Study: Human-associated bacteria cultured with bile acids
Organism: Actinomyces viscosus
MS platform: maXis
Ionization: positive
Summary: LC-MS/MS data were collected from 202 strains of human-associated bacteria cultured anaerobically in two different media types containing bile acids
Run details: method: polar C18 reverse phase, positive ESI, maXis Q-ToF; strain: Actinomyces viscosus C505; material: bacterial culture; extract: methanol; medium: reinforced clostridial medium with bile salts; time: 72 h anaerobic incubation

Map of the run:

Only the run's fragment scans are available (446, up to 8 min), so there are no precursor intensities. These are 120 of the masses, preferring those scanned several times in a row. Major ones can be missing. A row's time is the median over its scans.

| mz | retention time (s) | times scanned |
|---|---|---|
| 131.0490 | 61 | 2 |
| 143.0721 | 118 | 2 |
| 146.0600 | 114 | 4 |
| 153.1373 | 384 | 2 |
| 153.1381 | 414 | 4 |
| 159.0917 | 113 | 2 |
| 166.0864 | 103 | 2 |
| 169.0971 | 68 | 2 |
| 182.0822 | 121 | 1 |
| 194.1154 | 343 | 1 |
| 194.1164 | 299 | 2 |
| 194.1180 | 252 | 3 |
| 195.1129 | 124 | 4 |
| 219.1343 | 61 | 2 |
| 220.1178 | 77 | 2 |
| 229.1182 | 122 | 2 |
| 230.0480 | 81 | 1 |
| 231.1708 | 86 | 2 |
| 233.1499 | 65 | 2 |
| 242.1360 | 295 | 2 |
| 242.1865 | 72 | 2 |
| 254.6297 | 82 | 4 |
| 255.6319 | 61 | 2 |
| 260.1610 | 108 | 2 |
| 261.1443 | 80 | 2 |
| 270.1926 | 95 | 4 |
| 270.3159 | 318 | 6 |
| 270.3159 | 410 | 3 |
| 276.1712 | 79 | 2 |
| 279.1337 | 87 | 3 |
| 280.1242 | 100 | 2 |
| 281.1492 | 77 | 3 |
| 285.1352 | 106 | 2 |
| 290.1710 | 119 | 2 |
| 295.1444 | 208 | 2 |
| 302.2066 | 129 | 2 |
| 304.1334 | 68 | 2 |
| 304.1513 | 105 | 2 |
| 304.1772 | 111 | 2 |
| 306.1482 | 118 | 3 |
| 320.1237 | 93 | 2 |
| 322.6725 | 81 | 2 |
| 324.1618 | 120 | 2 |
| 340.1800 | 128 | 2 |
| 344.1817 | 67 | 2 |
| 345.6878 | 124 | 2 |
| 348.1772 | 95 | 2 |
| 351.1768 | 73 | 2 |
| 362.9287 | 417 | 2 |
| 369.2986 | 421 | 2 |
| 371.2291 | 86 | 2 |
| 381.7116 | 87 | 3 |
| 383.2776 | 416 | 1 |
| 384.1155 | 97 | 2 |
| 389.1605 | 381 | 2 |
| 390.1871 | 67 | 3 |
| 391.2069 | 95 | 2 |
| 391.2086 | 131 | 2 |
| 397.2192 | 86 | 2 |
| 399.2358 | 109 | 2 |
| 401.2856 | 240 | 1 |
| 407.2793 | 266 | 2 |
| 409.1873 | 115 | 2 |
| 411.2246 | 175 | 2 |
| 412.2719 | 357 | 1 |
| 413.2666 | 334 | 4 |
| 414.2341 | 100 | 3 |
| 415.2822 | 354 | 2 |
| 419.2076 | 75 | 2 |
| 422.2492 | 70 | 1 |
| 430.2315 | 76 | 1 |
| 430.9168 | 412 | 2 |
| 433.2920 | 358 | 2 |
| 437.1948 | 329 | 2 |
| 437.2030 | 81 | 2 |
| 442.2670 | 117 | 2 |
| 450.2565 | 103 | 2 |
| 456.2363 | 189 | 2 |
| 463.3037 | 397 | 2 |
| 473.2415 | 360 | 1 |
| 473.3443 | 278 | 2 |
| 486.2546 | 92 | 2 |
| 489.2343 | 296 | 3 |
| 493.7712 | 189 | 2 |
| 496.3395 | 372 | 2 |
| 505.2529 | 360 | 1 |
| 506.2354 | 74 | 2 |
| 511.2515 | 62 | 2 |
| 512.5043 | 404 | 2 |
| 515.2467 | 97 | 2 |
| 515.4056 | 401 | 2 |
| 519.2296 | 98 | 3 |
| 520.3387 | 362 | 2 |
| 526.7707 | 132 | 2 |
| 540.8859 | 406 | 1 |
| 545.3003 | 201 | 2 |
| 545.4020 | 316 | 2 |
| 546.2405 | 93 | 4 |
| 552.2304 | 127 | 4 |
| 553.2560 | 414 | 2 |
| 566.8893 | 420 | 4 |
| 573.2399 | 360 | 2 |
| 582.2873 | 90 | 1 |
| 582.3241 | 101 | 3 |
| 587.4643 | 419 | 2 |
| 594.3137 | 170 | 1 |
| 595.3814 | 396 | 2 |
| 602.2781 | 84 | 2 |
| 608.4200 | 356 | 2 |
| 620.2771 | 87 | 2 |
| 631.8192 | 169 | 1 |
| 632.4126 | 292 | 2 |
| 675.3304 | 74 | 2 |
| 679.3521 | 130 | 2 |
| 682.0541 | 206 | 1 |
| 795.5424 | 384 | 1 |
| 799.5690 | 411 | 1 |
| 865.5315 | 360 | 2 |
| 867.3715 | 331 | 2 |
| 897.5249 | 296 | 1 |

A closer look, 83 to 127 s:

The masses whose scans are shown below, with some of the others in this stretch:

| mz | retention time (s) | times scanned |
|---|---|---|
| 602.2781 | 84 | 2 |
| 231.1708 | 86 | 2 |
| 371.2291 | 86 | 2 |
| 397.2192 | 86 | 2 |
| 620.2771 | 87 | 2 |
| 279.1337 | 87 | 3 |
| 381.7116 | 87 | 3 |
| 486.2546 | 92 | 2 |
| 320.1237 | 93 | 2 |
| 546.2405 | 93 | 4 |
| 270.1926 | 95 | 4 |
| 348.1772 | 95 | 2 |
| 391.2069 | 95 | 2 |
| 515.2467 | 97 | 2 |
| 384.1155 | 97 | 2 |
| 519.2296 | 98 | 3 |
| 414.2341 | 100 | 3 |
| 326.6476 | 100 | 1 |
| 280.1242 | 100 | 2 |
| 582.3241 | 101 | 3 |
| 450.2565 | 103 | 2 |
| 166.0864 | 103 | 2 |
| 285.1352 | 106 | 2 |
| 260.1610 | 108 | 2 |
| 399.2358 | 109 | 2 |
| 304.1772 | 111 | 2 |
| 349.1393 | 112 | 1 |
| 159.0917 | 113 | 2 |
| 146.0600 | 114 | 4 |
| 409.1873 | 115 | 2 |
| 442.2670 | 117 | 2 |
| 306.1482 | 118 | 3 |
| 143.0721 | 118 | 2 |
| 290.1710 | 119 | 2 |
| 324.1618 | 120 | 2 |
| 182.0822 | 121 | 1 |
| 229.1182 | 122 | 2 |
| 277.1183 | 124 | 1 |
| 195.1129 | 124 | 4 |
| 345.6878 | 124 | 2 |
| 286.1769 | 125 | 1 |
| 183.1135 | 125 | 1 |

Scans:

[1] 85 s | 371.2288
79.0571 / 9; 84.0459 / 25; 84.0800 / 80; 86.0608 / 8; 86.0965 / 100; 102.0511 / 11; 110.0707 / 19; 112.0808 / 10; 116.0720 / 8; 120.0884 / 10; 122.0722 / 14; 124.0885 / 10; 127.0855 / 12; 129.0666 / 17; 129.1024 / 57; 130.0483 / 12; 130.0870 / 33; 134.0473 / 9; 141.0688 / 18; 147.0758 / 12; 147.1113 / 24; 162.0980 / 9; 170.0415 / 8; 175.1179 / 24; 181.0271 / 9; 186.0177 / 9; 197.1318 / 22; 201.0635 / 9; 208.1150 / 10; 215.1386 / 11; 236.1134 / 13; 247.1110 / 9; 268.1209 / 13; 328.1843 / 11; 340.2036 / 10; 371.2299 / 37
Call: Ion formula C17H31N4O5+; adduct and structure open.

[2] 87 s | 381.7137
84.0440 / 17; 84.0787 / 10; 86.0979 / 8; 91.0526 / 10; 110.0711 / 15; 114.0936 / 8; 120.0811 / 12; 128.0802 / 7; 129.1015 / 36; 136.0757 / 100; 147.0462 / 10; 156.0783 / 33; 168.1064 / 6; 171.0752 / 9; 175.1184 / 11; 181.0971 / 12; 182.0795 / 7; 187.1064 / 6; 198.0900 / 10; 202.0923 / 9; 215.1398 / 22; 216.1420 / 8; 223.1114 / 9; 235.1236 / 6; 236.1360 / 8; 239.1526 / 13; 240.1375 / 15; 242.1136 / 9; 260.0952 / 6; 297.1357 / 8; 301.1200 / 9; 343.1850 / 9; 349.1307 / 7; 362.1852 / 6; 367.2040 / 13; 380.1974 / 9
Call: By mass alone: 120.0811 C8H10N+, 110.0711 C5H8N3+, 84.0440 C4H6NO+.

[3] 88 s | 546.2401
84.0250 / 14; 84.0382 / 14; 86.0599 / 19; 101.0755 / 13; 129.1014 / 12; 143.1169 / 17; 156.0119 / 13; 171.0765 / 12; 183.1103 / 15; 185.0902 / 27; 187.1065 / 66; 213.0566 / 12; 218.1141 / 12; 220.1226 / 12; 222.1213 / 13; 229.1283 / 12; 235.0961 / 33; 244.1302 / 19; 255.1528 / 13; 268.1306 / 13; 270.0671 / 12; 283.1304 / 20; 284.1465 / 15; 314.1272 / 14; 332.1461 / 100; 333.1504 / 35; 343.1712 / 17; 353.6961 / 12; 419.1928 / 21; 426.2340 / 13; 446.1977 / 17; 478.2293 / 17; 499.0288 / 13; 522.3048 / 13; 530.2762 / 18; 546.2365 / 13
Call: Best ion formula, uncertain: C22H36N5O11+. A better scan would help confirm this.

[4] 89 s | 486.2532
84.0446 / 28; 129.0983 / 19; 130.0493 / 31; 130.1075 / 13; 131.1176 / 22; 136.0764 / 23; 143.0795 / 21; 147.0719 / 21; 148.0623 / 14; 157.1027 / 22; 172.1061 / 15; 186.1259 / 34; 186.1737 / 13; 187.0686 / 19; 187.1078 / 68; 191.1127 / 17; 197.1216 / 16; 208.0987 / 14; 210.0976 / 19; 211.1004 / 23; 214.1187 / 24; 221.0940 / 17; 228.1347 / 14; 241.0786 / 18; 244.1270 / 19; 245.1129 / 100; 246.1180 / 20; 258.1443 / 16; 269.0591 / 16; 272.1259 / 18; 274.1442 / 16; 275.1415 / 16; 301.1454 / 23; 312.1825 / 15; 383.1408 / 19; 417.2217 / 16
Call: By mass alone: 136.0764 C8H10NO+, 130.0493 C5H8NO3+, 84.0446 C4H6NO+.

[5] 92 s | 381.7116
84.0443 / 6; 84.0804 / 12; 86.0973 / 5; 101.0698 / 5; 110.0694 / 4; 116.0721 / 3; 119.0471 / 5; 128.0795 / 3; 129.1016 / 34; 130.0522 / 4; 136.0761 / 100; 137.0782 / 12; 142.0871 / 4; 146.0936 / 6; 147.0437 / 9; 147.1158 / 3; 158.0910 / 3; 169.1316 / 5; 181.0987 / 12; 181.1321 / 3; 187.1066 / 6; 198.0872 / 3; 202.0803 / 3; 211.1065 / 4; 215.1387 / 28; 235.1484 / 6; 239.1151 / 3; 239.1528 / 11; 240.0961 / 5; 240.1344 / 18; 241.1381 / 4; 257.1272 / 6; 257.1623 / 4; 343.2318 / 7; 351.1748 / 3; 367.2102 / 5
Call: By mass alone: 136.0761 C8H10NO+, 86.0973 C5H12N+, 84.0804 C5H10N+, 84.0443 C4H6NO+.

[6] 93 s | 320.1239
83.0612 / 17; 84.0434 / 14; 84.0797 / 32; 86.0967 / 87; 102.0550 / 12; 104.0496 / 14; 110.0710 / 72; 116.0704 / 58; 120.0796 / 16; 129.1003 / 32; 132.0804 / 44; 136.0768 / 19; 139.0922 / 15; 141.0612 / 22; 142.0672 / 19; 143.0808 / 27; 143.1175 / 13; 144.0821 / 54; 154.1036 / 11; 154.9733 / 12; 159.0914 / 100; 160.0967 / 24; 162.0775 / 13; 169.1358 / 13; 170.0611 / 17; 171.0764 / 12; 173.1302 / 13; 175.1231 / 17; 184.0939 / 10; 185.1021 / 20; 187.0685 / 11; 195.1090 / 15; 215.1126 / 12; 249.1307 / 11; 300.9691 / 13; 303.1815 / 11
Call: C15H18N3O5+; most likely C15H17N3O5 as [M+H]+. No structure assigned.
Structure candidates for C15H17N3O5 [M+H]+, most likely first: 43% Tryptophyl-Aspartate, NC(Cc1c[nH]c2ccccc12)C(=O)NC(CC(=O)O)C(=O)O; 3% aspartyltryptophan, NC(CC(=O)O)C(=O)NC(Cc1c[nH]c2ccccc12)C(=O)O; 54% something else

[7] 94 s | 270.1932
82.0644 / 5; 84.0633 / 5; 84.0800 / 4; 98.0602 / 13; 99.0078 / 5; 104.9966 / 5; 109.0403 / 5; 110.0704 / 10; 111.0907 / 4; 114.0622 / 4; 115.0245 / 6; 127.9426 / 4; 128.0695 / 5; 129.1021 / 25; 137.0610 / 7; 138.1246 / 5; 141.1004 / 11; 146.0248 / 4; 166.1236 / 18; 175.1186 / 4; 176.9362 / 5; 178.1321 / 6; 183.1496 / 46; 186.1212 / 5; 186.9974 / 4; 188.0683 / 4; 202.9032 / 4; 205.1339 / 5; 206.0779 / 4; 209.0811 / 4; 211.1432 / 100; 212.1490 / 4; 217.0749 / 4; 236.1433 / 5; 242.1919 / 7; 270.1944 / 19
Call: Best ion formula, uncertain: C12H24N5O2+.
Structure candidates for C12H23N5O2 [M+H]+, most likely first: 38% cyclo(L-Leu-Arg), CC(C)CC1NC(=O)C(CCCNC(=N)N)NC1=O; 3% CCC(C)C1NC(=O)C(CCCNC(=N)N)NC1=O (in silico); 59% something else

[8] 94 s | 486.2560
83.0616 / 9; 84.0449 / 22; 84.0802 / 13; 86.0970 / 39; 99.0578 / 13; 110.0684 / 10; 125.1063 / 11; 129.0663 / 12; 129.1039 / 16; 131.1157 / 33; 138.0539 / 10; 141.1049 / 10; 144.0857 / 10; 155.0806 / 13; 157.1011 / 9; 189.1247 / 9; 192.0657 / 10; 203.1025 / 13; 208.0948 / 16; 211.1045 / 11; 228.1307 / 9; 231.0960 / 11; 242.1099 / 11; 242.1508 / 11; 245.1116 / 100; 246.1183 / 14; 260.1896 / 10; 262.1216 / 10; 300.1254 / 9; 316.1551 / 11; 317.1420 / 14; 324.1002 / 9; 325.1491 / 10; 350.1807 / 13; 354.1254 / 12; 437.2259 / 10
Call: Best ion formula, uncertain: C21H36N5O8+.

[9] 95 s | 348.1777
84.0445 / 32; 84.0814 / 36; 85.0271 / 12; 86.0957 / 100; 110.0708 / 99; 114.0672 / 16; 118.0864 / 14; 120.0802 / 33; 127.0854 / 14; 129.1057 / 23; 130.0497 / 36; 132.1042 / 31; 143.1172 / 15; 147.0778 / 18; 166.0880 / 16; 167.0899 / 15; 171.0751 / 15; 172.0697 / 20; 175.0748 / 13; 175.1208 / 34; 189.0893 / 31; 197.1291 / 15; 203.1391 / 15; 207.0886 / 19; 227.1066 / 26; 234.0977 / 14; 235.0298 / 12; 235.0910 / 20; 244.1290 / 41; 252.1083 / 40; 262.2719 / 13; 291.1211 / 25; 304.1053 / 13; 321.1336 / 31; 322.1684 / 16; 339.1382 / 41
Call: By mass alone: 130.0497 C5H8NO3+, 120.0802 C8H10N+, 110.0708 C5H8N3+, 86.0957 C5H12N+, 84.0814 C5H10N+.

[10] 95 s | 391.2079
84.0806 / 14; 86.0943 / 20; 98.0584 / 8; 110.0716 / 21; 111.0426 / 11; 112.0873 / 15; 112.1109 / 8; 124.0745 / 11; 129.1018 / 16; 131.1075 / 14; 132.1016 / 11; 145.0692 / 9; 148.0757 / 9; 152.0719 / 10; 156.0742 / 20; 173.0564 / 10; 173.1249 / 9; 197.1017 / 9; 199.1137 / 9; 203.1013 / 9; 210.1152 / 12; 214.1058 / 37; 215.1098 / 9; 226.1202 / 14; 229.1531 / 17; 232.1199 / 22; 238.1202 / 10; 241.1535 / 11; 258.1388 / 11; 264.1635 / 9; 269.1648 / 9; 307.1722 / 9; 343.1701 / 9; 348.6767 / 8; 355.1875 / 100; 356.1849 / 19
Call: Precursor loses 2 H2O to 355.1875. C17H31N2O8+; most likely C17H30N2O8 as [M+H]+. No structure assigned. A better scan would help confirm this.

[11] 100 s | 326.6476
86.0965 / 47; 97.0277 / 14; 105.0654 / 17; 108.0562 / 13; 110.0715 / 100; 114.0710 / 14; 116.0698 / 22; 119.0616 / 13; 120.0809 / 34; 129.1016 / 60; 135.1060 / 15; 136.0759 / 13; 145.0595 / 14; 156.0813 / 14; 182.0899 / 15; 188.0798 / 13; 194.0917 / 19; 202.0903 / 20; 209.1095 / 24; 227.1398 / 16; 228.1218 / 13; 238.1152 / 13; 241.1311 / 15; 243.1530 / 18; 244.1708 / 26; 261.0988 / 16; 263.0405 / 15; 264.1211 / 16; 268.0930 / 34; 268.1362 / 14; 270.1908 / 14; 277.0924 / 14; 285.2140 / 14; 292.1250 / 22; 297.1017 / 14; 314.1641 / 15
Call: By mass alone: 120.0809 C8H10N+, 116.0698 C5H10NO2+, 105.0654 C3H9N2O2+, 86.0965 C5H12N+.

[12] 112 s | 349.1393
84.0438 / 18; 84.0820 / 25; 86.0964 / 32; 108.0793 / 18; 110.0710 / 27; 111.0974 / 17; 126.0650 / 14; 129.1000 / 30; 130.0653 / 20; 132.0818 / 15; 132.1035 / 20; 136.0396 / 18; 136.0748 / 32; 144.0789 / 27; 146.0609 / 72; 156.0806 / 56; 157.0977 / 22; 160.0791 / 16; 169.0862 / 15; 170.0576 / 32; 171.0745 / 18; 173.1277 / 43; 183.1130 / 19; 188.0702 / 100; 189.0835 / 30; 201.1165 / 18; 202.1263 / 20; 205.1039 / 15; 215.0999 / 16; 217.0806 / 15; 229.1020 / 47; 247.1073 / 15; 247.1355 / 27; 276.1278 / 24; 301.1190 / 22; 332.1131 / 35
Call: Ion formula C17H21N2O6+; adduct and structure open.

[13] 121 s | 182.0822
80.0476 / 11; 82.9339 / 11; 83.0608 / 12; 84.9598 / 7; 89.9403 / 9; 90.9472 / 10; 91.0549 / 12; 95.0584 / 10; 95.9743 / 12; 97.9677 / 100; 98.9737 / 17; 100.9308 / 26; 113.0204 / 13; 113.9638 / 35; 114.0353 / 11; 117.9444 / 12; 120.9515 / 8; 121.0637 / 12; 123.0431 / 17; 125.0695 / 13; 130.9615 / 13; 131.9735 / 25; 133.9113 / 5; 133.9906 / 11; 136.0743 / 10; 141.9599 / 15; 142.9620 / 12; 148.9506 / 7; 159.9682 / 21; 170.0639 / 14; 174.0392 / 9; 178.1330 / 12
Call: Best ion formula, uncertain: C9H12NO3+. May be an in-source fragment. Much of the strong signal is not assigned to this ion.

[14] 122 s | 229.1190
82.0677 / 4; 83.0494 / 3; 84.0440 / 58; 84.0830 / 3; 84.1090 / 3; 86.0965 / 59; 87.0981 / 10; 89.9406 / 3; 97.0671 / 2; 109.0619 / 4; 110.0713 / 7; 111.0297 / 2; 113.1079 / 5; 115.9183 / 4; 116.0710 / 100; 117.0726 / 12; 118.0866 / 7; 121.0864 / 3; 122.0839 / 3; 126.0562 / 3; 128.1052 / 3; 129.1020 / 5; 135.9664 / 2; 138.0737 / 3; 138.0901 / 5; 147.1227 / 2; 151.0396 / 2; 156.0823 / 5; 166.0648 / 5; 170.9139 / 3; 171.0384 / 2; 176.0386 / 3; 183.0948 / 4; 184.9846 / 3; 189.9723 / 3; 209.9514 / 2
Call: Peaks explained: 118.0866 C5H12NO2+, 116.0710 C5H10NO2+, 86.0965 C5H12N+, 84.0440 C4H6NO+. C10H17N2O4+; most likely C10H16N2O4 as [M+H]+. No structure assigned. Likely class: Carboxylic acids and derivatives.

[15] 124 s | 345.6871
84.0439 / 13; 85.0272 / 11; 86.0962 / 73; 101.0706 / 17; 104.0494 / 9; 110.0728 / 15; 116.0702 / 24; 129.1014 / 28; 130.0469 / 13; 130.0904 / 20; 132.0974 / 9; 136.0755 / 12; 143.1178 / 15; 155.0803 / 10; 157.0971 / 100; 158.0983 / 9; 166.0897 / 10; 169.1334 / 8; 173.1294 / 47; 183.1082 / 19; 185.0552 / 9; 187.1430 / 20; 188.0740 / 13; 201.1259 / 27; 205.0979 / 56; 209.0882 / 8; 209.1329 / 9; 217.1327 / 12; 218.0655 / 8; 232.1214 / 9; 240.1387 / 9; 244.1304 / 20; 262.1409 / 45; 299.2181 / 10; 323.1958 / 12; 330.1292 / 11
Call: By mass alone: 116.0702 C5H10NO2+, 104.0494 C7H6N+, 101.0706 C4H9N2O+, 86.0962 C5H12N+, 84.0439 C4H6NO+.

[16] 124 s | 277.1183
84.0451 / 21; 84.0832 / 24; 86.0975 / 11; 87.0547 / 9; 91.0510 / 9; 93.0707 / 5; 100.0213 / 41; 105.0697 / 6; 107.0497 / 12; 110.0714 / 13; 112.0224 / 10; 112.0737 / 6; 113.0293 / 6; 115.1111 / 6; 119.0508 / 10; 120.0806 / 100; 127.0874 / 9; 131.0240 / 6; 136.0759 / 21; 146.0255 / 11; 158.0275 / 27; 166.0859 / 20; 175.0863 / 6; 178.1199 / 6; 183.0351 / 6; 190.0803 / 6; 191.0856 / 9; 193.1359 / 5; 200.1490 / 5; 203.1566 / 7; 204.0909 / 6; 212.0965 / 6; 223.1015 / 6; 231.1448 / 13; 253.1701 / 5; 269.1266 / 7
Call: Assigned ions: 136.0759 C8H10NO+, 120.0806 C8H10N+, 84.0451 C4H6NO+. C14H17N2O4+; most likely C14H16N2O4 as [M+H]+. No structure assigned.

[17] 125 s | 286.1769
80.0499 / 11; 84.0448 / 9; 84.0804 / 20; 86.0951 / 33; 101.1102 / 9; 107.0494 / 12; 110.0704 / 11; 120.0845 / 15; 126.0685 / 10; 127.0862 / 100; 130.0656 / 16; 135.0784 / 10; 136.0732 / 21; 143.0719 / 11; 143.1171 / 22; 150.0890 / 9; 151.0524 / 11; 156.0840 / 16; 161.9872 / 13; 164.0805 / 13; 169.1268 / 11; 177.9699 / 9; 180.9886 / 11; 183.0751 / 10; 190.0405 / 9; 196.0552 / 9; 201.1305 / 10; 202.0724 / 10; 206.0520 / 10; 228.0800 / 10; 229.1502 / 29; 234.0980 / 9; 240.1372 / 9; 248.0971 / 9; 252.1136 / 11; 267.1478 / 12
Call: C13H24N3O4+; most likely C13H23N3O4 as [M+H]+. No structure assigned. A better scan would help confirm this.
Structure candidates for C13H23N3O4 [M+H]+, most likely first: 11% Gly-Pro-Ile, CCC(C)C(NC(=O)C1CCCN1C(=O)CN)C(=O)O; 7% Gly-Pro-Leu, CC(C)CC(NC(=O)C1CCCN1C(=O)CN)C(=O)O; 82% something else

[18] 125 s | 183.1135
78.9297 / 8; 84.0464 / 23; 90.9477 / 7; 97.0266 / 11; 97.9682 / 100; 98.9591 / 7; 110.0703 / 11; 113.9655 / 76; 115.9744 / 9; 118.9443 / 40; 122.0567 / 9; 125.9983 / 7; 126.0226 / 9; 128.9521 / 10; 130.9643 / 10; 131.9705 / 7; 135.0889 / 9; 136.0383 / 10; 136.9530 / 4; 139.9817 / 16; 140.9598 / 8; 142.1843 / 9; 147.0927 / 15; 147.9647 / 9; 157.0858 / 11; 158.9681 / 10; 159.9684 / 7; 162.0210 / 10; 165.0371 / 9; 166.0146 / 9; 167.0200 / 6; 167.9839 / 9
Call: Precursor loses 2 H2O to 147.0927. Best ion formula, uncertain: C9H15N2O2+. A better scan would help confirm this. Much of the strong signal is not assigned to this ion.

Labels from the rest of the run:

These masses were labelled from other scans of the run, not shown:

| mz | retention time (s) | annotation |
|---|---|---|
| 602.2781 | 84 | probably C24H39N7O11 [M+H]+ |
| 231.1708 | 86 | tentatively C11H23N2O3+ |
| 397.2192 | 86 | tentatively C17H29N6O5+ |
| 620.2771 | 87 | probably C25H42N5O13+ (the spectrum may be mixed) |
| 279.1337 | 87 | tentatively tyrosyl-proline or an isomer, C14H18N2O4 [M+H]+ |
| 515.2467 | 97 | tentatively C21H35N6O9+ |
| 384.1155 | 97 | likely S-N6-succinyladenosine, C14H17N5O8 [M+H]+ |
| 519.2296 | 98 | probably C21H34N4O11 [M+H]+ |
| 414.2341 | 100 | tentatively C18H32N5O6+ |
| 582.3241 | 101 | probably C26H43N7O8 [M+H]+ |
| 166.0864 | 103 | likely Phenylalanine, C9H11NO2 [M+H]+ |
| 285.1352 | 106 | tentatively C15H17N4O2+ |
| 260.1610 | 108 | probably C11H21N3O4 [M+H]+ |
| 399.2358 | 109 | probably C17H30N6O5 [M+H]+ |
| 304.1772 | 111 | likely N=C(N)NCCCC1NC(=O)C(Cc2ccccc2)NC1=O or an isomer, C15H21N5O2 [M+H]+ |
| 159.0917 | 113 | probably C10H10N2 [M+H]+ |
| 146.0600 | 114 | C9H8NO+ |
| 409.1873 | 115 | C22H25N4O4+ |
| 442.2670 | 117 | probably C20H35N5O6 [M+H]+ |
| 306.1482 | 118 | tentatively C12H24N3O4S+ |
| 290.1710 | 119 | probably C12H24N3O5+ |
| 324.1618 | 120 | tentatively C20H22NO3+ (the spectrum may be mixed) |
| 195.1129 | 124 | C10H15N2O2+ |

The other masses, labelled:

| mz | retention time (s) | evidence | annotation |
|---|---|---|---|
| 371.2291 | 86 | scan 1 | C17H31N4O5+ |
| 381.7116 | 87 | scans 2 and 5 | not assigned |
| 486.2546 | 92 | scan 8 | tentatively C21H36N5O8+ |
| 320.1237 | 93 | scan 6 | probably C15H17N3O5 [M+H]+ |
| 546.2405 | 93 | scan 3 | tentatively C22H36N5O11+ |
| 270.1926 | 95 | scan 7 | tentatively C12H24N5O2+ |
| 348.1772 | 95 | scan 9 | not assigned |
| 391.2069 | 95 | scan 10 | probably C17H30N2O8 [M+H]+ |
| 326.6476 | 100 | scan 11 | not assigned |
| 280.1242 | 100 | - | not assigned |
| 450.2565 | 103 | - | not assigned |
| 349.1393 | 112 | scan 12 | C17H21N2O6+ |
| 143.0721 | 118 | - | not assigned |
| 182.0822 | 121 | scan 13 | tentatively C9H12NO3+ (the spectrum may be mixed) |
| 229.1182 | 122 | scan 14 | probably C10H16N2O4 [M+H]+ |
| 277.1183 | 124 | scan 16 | probably C14H16N2O4 [M+H]+ |
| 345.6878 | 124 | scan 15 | not assigned |
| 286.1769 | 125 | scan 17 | probably C13H23N3O4 [M+H]+ |
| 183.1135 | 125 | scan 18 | tentatively C9H15N2O2+ (the spectrum may be mixed) |